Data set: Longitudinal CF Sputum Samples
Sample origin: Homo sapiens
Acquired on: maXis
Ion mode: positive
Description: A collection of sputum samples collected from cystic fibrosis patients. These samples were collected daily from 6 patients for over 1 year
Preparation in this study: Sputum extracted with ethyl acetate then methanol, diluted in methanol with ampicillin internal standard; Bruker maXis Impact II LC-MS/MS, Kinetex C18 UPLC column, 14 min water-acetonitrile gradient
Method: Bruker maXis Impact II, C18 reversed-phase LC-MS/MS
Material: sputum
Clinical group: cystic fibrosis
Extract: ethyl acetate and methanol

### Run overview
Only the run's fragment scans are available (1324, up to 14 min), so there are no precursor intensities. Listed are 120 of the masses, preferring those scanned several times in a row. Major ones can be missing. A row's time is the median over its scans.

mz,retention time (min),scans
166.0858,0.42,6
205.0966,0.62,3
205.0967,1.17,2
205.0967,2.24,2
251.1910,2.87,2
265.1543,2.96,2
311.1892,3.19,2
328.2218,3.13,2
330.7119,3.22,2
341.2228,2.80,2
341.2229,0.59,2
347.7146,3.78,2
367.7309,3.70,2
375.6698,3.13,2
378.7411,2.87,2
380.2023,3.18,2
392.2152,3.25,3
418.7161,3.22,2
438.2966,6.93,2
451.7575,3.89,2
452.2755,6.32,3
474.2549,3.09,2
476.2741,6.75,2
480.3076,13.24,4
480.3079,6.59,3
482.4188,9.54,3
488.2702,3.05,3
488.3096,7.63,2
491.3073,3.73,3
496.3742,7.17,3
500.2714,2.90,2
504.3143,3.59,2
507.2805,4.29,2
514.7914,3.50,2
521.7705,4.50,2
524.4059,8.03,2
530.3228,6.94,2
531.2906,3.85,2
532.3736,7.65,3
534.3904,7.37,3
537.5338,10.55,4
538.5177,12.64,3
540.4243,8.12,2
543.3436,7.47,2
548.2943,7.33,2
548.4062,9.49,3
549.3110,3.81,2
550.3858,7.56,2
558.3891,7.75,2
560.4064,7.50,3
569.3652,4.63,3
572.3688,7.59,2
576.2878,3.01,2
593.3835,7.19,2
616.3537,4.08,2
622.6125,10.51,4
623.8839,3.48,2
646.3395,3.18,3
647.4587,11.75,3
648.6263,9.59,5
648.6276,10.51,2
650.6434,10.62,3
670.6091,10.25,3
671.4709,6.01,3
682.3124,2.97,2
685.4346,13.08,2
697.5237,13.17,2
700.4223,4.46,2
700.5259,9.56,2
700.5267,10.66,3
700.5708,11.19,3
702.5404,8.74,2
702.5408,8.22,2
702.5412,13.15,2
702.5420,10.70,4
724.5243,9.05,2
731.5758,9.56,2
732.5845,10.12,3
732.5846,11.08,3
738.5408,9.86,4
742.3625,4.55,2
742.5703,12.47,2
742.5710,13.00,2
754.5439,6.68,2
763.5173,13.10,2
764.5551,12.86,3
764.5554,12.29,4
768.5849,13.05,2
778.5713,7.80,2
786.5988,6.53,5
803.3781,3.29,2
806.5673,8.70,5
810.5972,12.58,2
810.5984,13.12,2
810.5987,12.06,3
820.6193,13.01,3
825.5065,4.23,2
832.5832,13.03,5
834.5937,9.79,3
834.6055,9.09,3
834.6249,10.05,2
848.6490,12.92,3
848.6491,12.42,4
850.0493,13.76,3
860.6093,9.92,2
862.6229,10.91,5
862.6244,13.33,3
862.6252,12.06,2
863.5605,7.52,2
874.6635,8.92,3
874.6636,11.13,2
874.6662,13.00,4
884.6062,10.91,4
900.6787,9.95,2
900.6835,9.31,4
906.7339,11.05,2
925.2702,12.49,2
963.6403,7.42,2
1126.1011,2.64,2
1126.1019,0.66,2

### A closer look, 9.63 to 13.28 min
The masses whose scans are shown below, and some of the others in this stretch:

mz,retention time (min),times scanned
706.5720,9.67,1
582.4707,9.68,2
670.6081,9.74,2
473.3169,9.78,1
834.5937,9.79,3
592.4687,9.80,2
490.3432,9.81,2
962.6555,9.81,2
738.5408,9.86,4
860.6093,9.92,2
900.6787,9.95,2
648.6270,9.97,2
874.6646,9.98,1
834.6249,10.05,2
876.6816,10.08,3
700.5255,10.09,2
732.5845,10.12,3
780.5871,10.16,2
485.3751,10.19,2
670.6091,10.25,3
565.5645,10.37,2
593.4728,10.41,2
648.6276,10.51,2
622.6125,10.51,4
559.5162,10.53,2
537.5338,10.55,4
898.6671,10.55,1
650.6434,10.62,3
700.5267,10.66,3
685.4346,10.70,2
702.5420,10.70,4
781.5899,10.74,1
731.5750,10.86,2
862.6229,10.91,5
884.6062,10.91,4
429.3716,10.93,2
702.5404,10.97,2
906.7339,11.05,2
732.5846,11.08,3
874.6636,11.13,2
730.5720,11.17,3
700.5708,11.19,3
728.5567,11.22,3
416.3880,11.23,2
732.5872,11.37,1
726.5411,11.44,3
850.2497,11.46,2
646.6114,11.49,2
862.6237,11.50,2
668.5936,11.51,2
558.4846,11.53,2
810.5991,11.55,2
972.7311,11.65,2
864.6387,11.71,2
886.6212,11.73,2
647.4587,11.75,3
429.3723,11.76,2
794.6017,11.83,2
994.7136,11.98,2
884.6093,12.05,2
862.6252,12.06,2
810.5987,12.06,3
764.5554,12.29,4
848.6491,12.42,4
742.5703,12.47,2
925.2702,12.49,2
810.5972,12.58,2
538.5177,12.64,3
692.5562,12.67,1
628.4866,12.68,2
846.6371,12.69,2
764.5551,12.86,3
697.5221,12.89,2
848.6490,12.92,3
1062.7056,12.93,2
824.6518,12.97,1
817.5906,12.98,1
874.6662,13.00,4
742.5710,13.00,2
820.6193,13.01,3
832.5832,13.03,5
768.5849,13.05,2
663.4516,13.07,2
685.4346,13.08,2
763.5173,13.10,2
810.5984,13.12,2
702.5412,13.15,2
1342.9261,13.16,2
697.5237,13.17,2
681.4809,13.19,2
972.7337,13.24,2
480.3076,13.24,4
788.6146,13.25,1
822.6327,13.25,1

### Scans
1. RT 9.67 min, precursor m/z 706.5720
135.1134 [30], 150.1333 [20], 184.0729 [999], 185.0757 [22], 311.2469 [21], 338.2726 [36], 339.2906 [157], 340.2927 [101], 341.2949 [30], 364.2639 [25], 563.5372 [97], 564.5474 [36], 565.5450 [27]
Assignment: ether phosphatidylcholine; PC O-31:0; C39H80NO7P; [M+H]+.
Annotated peaks:
- 339.2906 C24H37N+•
- 563.5372 C37H71O3+

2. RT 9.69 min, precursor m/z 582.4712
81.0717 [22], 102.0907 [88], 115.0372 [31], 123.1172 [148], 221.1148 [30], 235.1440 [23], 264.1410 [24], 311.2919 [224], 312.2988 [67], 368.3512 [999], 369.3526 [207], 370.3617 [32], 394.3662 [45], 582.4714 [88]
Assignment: Tentative composition C34H64NO6+. A better scan would help confirm this. (p = 0.78).
Annotated peaks:
- 102.0907 C5H12NO+
- 123.1172 C9H15+
- 368.3512 C23H46NO2+
- 394.3662 C25H48NO2+
- 582.4714 C34H64NO6+ (precursor)

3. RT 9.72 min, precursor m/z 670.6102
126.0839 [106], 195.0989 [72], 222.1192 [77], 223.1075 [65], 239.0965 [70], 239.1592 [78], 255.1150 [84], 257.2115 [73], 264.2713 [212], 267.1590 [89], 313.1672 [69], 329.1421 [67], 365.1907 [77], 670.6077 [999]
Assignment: Composition C42H81NNaO3+; not identified further. This ion alone may not settle the call.

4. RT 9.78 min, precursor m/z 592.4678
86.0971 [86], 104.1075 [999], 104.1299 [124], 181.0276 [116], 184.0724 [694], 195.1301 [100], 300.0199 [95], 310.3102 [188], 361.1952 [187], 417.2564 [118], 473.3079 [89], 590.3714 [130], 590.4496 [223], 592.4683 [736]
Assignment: Likely the lipid LPC O-24:1 (C32H66NO6P, [M+H]+). (p = 0.74).
Annotated peaks:
- 86.0971 C5H12N+
- 104.1075 C5H14NO+
- 310.3102 C20H40NO+
- 592.4683 C32H67NO6P+ (precursor)

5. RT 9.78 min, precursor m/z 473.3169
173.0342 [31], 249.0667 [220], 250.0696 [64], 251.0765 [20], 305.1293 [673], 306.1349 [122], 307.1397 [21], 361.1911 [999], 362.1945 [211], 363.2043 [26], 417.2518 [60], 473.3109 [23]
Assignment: C29H46O3P+; most likely C29H45O3P as [M+H]+. No structure assigned. (p = 0.93). Likely class: Benzene and substituted derivatives.
Possible structures for C29H45O3P [M+H]+ (probability):
- 0.25 CC(C)(C)c1ccc(OP(C)(=O)Oc2ccc(C(C)(C)C)cc2C(C)(C)C)c(C(C)(C)C)c1
- 0.14 bis(2,4-ditert-butylphenyl) methyl phosphite, COP(Oc1ccc(C(C)(C)C)cc1C(C)(C)C)Oc1ccc(C(C)(C)C)cc1C(C)(C)C
- 0.11 Cc1cc(C(C)(C)C)c(OP(O)Oc2ccc(C(C)(C)C)cc2C(C)(C)C)c(C(C)(C)C)c1
- 0.50 not listed
Annotated peaks:
- 249.0667 C13H14O3P+
- 305.1293 C17H22O3P+
- 361.1911 C21H30O3P+
- 473.3109 C29H46O3P+ (precursor)

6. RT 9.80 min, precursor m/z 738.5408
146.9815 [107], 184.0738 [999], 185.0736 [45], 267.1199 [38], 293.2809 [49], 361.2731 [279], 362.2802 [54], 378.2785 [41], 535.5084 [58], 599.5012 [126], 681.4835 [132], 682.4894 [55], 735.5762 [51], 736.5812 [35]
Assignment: Tentative composition C42H77NO7P+.

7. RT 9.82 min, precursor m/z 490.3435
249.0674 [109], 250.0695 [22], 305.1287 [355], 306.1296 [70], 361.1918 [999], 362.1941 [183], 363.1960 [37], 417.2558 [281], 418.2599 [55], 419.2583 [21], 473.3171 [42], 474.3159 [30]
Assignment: Comes out with scan 5, and the two masses fit one molecule, C29H45O3P, as [M+H]+ there and [M+NH4]+ here. So this ion is probably C29H49NO3P+.
Possible structures for C29H45O3P [M+NH4]+ (probability):
- 0.29 bis(2,4-ditert-butylphenyl) methyl phosphite, COP(Oc1ccc(C(C)(C)C)cc1C(C)(C)C)Oc1ccc(C(C)(C)C)cc1C(C)(C)C
- 0.08 CC(C)(C)c1ccc(OP(C)(=O)Oc2ccc(C(C)(C)C)cc2C(C)(C)C)c(C(C)(C)C)c1
- 0.63 not listed
Annotated peaks:
- 249.0674 C13H14O3P+
- 305.1287 C17H22O3P+
- 361.1918 C21H30O3P+
- 473.3171 C29H46O3P+ (NH3 lost)

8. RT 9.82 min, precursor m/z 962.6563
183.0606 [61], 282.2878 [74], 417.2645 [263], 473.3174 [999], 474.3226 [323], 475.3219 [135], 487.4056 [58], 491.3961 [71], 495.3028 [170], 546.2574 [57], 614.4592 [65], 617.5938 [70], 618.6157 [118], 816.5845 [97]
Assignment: Elutes with scan 5, and the two masses fit one molecule, C29H45O3P, as [M+H]+ there and [2M+NH4]+ here. The ion is then C58H94NO6P2+.
Annotated peaks:
- 417.2645 C28H35NO2+•
- 495.3028 C38H39+
- 618.6157 C41H80NO2+

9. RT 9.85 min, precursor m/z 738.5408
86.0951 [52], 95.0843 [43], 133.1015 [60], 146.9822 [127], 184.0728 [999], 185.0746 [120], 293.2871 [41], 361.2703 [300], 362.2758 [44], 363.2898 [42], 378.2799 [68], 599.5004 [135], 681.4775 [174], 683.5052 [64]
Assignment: Likely the lipid PC O-34:5 (C42H76NO7P, [M+H]+). (p = 0.74).
Annotated peaks:
- 95.0843 C7H11+
- 133.1015 C10H13+
- 599.5004 C39H67O4+

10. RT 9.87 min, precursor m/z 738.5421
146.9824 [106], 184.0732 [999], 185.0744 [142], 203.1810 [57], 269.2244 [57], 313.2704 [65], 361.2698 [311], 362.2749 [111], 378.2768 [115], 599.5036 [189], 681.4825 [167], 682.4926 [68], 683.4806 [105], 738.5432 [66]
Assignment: Tentatively the lipid PC O-34:5 (C42H76NO7P, [M+H]+). A better scan would help confirm this. (p = 0.69).
Annotated peaks:
- 378.2768 C26H36NO+
- 681.4825 C39H70O7P+ (C3H7N lost)
- 738.5432 C42H77NO7P+ (precursor)

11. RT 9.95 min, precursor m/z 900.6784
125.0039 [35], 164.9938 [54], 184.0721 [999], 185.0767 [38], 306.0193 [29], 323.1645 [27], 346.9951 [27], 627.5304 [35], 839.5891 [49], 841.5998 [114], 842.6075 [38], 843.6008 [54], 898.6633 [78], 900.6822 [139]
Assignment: Tentative composition C54H95NO7P+. A better scan would help confirm this. (p = 0.72).
Annotated peaks:
- 164.9938 C4H6O5P+
- 900.6822 C54H95NO7P+ (precursor)

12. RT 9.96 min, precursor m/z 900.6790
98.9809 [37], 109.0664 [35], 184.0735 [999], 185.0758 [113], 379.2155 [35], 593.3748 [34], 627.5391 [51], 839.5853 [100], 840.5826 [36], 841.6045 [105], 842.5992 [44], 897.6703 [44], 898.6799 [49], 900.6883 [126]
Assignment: Tentative composition C54H95NO7P+. A better scan would help confirm this. (p = 0.72)

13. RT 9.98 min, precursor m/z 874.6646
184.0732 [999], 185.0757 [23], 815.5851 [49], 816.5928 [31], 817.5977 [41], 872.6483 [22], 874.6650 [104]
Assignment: [M+H]+ of PC O-44:7, C52H92NO7P (rule-based lipid annotation). Sum composition; the individual chains are not resolved.

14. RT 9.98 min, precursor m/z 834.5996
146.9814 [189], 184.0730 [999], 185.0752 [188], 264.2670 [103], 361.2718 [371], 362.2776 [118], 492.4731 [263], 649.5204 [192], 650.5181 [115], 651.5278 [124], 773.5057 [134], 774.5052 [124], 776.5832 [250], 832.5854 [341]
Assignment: Likely the lipid PC 40:6 (C48H84NO8P, [M+H]+). (p = 0.74).
Annotated peaks:
- 264.2670 C18H34N+
- 361.2718 C23H37O3+
- 649.5204 C46H67NO+•
- 651.5278 C36H76O7P+

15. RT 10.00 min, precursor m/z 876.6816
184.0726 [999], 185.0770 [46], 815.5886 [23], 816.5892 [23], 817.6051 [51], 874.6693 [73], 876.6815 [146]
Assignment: C52H95NO7P+; most likely C52H94NO7P as [M+H]+. No structure assigned. (p = 0.87).
Annotated peaks:
- 817.6051 C49H86O7P+ (C3H9N lost)
- 876.6815 C52H95NO7P+ (precursor)

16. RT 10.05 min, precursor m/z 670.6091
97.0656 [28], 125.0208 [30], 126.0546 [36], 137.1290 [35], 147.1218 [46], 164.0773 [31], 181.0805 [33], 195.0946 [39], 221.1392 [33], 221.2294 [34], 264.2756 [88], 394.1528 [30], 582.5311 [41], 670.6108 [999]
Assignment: Composition C42H81NNaO3+; not identified further. This ion alone may not settle the call.

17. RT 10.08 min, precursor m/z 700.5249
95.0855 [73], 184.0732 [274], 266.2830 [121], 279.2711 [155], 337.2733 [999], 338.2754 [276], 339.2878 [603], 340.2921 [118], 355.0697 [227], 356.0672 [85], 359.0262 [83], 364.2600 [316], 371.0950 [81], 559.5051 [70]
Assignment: Composition C39H75NO7P+; not identified further. (p = 1.00).
Annotated peaks:
- 95.0855 C7H11+
- 266.2830 C18H36N+
- 337.2733 C21H37O3+
- 339.2878 C21H39O3+
- 364.2600 C18H39NO4P+
- 559.5051 C37H67O3+

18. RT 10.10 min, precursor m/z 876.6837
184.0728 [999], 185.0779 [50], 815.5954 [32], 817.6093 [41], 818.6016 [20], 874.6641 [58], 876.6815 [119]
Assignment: C52H95NO7P+; most likely C52H94NO7P as [M+H]+. No structure assigned. (p = 0.87).
Annotated peaks:
- 817.6093 C49H86O7P+ (C3H9N lost)
- 876.6815 C52H95NO7P+ (precursor)

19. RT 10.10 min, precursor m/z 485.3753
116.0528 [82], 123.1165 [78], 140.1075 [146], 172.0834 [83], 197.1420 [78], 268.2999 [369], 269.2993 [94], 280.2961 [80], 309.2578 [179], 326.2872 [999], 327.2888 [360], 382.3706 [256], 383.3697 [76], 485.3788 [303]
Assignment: C27H53N2O3S+; most likely C27H52N2O3S as [M+H]+. No structure assigned. (p = 0.91). Likely class: Carboxylic acids and derivatives.
Annotated peaks:
- 116.0528 C5H10NS+
- 123.1165 C9H15+
- 268.2999 C18H38N+
- 326.2872 C20H40NS+
- 383.3697 C25H51S+
- 485.3788 C27H53N2O3S+ (precursor)

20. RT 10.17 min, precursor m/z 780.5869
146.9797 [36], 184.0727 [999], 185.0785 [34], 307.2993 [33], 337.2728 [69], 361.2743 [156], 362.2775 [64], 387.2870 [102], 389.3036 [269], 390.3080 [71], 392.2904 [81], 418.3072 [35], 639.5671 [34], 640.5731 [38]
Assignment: Composition C45H83NO7P+; not identified further. (p = 0.95). Likely class: Glycerophospholipids.
Annotated peaks:
- 337.2728 C21H37O3+
- 361.2743 C26H35N+•
- 387.2870 C25H39O3+
- 389.3036 C25H41O3+
- 392.2904 C20H43NO4P+

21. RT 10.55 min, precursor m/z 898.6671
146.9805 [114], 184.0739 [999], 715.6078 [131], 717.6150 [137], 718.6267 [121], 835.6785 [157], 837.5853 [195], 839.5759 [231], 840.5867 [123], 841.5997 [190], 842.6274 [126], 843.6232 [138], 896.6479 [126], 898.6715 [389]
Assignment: Tentative composition C54H93NO7P+. A better scan would help confirm this.

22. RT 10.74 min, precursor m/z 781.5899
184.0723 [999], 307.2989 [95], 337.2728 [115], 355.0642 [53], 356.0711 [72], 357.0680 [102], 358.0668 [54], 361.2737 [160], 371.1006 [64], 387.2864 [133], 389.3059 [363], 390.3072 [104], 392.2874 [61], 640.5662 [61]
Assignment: Tentative composition C45H83NO7P+. The selected precursor is its M+1 isotope peak. (p = 0.79)

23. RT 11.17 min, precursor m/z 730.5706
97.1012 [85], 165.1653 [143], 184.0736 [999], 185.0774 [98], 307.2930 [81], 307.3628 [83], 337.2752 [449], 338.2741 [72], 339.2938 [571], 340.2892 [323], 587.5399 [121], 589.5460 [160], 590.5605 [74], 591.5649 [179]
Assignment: Composition C41H81NO7P+; not identified further. (p = 1.00). Likely class: Glycerophospholipids.
Annotated peaks:
- 97.1012 C7H13+
- 337.2752 C24H35N+•
- 590.5605 C35H77NO3P+

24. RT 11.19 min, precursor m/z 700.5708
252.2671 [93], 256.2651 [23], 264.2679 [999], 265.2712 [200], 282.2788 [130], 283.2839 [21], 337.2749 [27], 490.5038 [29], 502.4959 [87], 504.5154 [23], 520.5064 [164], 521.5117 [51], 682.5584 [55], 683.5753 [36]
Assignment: Fragments are those of a hexosylceramide. Mass fits HexCer 18:1;O2/16:0, C40H77NO8, as [M+H]+.
Annotated peaks:
- 252.2671 C17H34N+
- 264.2679 C18H34N+
- 282.2788 C18H36NO+
- 502.4959 C34H64NO+
- 520.5064 C34H66NO2+
- 682.5584 C40H76NO7+ (H2O lost)

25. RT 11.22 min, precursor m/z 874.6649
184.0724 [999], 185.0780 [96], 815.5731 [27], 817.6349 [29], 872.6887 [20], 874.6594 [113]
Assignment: [M+H]+ of PC O-44:7, C52H92NO7P (rule-based lipid annotation). Only the total of carbons and double bonds is known.

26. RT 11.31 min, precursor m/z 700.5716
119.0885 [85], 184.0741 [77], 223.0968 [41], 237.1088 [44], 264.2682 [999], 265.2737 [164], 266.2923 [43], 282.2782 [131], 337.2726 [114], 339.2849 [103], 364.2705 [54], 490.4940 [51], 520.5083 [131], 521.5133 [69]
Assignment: Level 3: HexCer 18:1;O2/16:0 | C40H77NO8 | [M+H]+.
Annotated peaks:
- 264.2682 C18H34N+
- 282.2782 C18H36NO+
- 337.2726 C21H37O3+
- 520.5083 C34H66NO2+

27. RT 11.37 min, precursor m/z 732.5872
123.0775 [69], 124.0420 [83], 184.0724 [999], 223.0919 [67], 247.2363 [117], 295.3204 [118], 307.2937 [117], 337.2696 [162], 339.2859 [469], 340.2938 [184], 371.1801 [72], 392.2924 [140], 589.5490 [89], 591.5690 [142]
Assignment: The ion is best explained as C41H83NO7P+.
Annotated peaks:
- 392.2924 C27H38NO+
- 591.5690 C39H75O3+

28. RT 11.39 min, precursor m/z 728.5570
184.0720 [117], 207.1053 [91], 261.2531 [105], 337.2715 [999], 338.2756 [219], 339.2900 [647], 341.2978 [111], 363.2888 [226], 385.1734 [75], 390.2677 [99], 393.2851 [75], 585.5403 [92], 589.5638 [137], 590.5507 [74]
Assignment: Composition C41H79NO7P+; not identified further. (p = 0.98).
Annotated peaks:
- 337.2715 C21H37O3+
- 339.2900 C24H37N+•
- 363.2888 C23H39O3+

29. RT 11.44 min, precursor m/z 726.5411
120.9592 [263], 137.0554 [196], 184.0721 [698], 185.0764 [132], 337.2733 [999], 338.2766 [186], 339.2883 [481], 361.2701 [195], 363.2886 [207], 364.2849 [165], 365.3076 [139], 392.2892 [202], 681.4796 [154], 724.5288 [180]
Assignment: Composition C41H77NO7P+; not identified further. (p = 0.99).
Annotated peaks:
- 337.2733 C21H37O3+
- 339.2883 C21H39O3+
- 363.2886 C23H39O3+
- 365.3076 C26H39N+•

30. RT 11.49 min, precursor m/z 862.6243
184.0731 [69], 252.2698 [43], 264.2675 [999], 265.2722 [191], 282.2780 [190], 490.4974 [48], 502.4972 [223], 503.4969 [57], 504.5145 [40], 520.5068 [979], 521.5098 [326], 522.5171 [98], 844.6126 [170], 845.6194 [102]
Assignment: C46H87NO13, seen as [M+H]+: Hex2Cer 18:1;O2/16:0.
Annotated peaks:
- 264.2675 C18H34N+
- 282.2780 C18H36NO+
- 490.4974 C33H64NO+
- 502.4972 C34H64NO+
- 520.5068 C34H66NO2+
- 844.6126 C46H86NO12+ (H2O lost)
- 845.6194 C46H87NO12+•

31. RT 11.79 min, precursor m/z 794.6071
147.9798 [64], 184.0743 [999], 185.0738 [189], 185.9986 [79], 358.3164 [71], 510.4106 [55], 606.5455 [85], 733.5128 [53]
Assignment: C46H85NO7P+; most likely C46H84NO7P as [M+H]+. No structure assigned. A better scan would help confirm this. (p = 0.75).
Annotated peaks:
- 147.9798 C3H3NO4P+

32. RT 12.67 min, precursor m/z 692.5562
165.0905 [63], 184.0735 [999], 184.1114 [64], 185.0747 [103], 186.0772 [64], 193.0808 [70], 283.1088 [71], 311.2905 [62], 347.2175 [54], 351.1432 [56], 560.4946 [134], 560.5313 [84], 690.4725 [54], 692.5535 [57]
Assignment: Level 3: PC O-30:0 | C38H78NO7P | [M+H]+.
Annotated peaks:
- 165.0905 C10H13O2+
- 184.1114 C13H14N+
- 283.1088 C14H20O4P+
- 692.5535 C38H79NO7P+ (precursor)

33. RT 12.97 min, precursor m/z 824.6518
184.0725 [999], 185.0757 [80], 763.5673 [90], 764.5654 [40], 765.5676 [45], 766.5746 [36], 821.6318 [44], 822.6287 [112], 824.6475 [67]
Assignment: ether phosphatidylcholine; PC O-40:4; C48H90NO7P; [M+H]+.

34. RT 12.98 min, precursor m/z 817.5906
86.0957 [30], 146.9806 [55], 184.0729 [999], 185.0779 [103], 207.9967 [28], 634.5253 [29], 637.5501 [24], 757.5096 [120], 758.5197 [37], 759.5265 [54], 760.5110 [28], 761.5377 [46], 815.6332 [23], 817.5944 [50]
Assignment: Tentative composition C48H83NO7P+. The selected precursor is its M+1 isotope peak. (p = 0.62)

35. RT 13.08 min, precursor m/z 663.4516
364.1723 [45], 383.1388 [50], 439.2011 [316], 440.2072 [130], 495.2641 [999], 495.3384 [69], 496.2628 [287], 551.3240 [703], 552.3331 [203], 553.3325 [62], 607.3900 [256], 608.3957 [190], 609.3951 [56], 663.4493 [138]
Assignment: Tentatively Tris(2,4-di-tert-butylphenyl)phosphate, CC(C)(C)c1ccc(OP(=O)(Oc2ccc(C(C)(C)C)cc2C(C)(C)C)Oc2ccc(C(C)(C)C)cc2C(C)(C)C)c(C(C)(C)C)c1 (C42H63O4P, [M+H]+). (p = 0.61).
Possible structures for C42H63O4P [M+H]+ (probability):
- 0.61 Tris(2,4-di-tert-butylphenyl)phosphate, CC(C)(C)c1ccc(OP(=O)(Oc2ccc(C(C)(C)C)cc2C(C)(C)C)Oc2ccc(C(C)(C)C)cc2C(C)(C)C)c(C(C)(C)C)c1
- 0.39 not listed
Annotated peaks:
- 383.1388 C22H24O4P+
- 439.2011 C26H32O4P+
- 495.2641 C30H40O4P+
- 552.3331 C34H49O4P+•
- 607.3900 C38H56O4P+ (C4H8 lost)
- 608.3957 C38H57O4P+•
- 663.4493 C42H64O4P+ (precursor)

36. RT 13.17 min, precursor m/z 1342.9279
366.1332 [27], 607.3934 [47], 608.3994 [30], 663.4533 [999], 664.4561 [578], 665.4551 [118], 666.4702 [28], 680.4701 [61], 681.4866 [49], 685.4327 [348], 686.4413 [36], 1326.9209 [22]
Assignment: Appears at about the same time as scan 35, and the two masses fit one molecule, C42H63O4P, as [M+H]+ there and [2M+NH4]+ here. The ion is then C84H130NO8P2+.

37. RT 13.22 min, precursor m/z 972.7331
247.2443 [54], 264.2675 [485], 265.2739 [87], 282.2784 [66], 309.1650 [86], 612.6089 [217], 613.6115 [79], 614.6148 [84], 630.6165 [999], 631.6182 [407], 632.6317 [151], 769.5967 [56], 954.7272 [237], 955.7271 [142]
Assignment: C54H102NO13+; most likely C54H101NO13 as [M+H]+. No structure assigned. (p = 0.95).
Annotated peaks:
- 264.2675 C18H34N+
- 282.2784 C18H36NO+
- 630.6165 C42H80NO2+
- 632.6317 C42H82NO2+
- 955.7271 C54H101NO12+•

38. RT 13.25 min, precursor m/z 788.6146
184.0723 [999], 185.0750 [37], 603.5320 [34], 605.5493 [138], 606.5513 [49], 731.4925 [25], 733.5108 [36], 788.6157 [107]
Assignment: Level 3: PC 36:1 | C44H86NO8P | [M+H]+. Only the total of carbons and double bonds is known.
Annotated peaks:
- 605.5493 C39H73O4+
- 788.6157 C44H87NO8P+ (precursor)

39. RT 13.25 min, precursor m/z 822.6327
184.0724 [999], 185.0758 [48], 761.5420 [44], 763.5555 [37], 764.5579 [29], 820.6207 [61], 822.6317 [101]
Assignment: Level 3: PC O-40:5 | C48H88NO7P | [M+H]+.

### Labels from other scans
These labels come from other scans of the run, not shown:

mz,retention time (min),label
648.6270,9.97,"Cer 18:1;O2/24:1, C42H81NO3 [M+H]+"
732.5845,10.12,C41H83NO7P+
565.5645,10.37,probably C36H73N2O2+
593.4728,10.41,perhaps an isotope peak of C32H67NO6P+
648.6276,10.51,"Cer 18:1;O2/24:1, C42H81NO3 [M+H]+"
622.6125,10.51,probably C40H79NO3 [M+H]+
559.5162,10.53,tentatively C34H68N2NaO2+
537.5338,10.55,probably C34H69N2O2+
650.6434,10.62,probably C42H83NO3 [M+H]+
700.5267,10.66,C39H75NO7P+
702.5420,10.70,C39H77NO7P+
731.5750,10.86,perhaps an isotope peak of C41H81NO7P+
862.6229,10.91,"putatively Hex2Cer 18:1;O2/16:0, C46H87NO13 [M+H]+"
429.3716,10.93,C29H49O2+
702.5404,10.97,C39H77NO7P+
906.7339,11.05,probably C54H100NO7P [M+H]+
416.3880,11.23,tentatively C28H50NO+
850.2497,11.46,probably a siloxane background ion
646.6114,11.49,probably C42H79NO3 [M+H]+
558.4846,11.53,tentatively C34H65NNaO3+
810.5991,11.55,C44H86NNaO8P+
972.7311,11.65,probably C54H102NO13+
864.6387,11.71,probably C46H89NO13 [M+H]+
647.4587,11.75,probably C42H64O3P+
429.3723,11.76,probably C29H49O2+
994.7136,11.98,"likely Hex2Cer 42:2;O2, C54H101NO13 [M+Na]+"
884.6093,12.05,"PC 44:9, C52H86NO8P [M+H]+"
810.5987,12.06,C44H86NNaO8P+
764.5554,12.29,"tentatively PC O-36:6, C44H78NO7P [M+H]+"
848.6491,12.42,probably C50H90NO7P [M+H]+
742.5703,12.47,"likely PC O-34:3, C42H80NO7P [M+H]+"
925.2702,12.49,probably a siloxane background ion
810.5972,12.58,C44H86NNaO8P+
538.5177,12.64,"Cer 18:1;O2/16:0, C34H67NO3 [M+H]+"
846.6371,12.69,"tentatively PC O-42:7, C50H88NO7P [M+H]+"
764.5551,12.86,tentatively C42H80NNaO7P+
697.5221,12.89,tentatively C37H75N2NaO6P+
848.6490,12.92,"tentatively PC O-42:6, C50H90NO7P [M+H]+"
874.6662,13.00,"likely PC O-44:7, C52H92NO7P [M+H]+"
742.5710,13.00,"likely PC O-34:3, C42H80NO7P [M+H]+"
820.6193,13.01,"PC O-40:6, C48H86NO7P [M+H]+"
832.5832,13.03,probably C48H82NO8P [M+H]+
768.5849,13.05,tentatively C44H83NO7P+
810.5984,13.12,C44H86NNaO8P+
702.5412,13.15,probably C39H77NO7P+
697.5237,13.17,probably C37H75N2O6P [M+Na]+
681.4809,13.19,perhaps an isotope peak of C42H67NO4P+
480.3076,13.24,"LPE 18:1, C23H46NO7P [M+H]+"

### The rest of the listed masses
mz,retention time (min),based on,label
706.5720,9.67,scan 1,"PC O-31:0, C39H80NO7P [M+H]+"
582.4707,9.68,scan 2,tentatively C34H64NO6+
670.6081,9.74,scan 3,probably C42H81NNaO3+
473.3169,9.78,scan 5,probably C29H45O3P [M+H]+
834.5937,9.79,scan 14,"likely PC 40:6, C48H84NO8P [M+H]+"
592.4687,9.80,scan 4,"likely LPC O-24:1, C32H66NO6P [M+H]+"
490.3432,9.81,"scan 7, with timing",probably [M+NH4]+ of the molecule that gives 473.3169 (C29H45O3P)
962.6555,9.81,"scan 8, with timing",probably [2M+NH4]+ of the molecule that gives 473.3169 (C29H45O3P)
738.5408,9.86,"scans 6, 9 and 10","likely PC O-34:5, C42H76NO7P [M+H]+"
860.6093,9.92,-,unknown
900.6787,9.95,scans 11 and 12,tentatively C54H95NO7P+
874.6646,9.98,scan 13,"PC O-44:7, C52H92NO7P [M+H]+"
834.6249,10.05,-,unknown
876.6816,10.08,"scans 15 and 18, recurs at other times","probably C52H94NO7P [M+H]+ (perhaps background, or a peak's tail)"
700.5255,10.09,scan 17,C39H75NO7P+
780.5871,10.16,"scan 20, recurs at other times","C45H83NO7P+ (perhaps background, or a peak's tail)"
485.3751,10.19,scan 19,probably C27H52N2O3S [M+H]+
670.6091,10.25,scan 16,probably C42H81NNaO3+
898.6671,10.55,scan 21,tentatively C54H93NO7P+
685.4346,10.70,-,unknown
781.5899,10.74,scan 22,perhaps an isotope peak of C45H83NO7P+
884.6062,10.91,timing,probably [M+Na]+ of the molecule that gives 862.6229 (putatively Hex2Cer 18:1;O2/16:0)
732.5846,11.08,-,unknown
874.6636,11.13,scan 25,"PC O-44:7, C52H92NO7P [M+H]+"
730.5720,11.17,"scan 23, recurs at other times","C41H81NO7P+ (perhaps background, or a peak's tail)"
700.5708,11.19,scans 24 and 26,"HexCer 18:1;O2/16:0, C40H77NO8 [M+H]+"
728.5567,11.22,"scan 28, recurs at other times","C41H79NO7P+ (perhaps background, or a peak's tail)"
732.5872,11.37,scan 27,C41H83NO7P+
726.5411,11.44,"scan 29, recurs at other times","C41H77NO7P+ (perhaps background, or a peak's tail)"
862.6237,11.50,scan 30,"putatively Hex2Cer 18:1;O2/16:0, C46H87NO13 [M+H]+"
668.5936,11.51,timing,probably [M+Na]+ of the molecule that gives 646.6114 (C42H79NO3)
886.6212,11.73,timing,probably [M+Na]+ of the molecule that gives 864.6387 (C46H89NO13)
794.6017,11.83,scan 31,probably C46H84NO7P [M+H]+
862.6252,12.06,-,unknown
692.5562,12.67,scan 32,"PC O-30:0, C38H78NO7P [M+H]+"
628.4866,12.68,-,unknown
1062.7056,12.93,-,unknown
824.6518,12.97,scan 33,"PC O-40:4, C48H90NO7P [M+H]+"
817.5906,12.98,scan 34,perhaps an isotope peak of C48H83NO7P+
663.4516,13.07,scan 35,"tentatively Tris(2,4-di-tert-butylphenyl)phosphate, C42H63O4P [M+H]+, usually a lab contaminant"
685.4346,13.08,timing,"probably [M+Na]+ of the molecule that gives 663.4516 (tentatively Tris(2,4-di-tert-butylphenyl)phosphate), usually a lab contaminant"
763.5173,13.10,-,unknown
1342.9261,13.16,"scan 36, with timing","probably [2M+NH4]+ of the molecule that gives 663.4516 (tentatively Tris(2,4-di-tert-butylphenyl)phosphate), usually a lab contaminant"
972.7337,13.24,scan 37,probably C54H101NO13 [M+H]+
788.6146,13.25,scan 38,"PC 36:1, C44H86NO8P [M+H]+"
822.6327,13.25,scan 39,"PC O-40:5, C48H88NO7P [M+H]+"

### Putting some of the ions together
- At 9.78 min, 3 masses probably come from one molecule, C29H45O3P: 473.3169 [M+H]+, 490.3432 [M+NH4]+ and 962.6555 [2M+NH4]+.
- At 10.91 min, 2 masses probably come from one molecule, putatively Hex2Cer 18:1;O2/16:0 (C46H87NO13): 862.6229 [M+H]+ and 884.6062 [M+Na]+.
- At 11.49 min, 2 masses probably come from one molecule, C42H79NO3: 646.6114 [M+H]+ and 668.5936 [M+Na]+.
- At 11.71 min, 2 masses probably come from one molecule, C46H89NO13: 864.6387 [M+H]+ and 886.6212 [M+Na]+.
- At 13.07 min, 3 masses probably come from one molecule, tentatively Tris(2,4-di-tert-butylphenyl)phosphate (C42H63O4P), usually a lab contaminant: 663.4516 [M+H]+, 685.4346 [M+Na]+ and 1342.9261 [2M+NH4]+.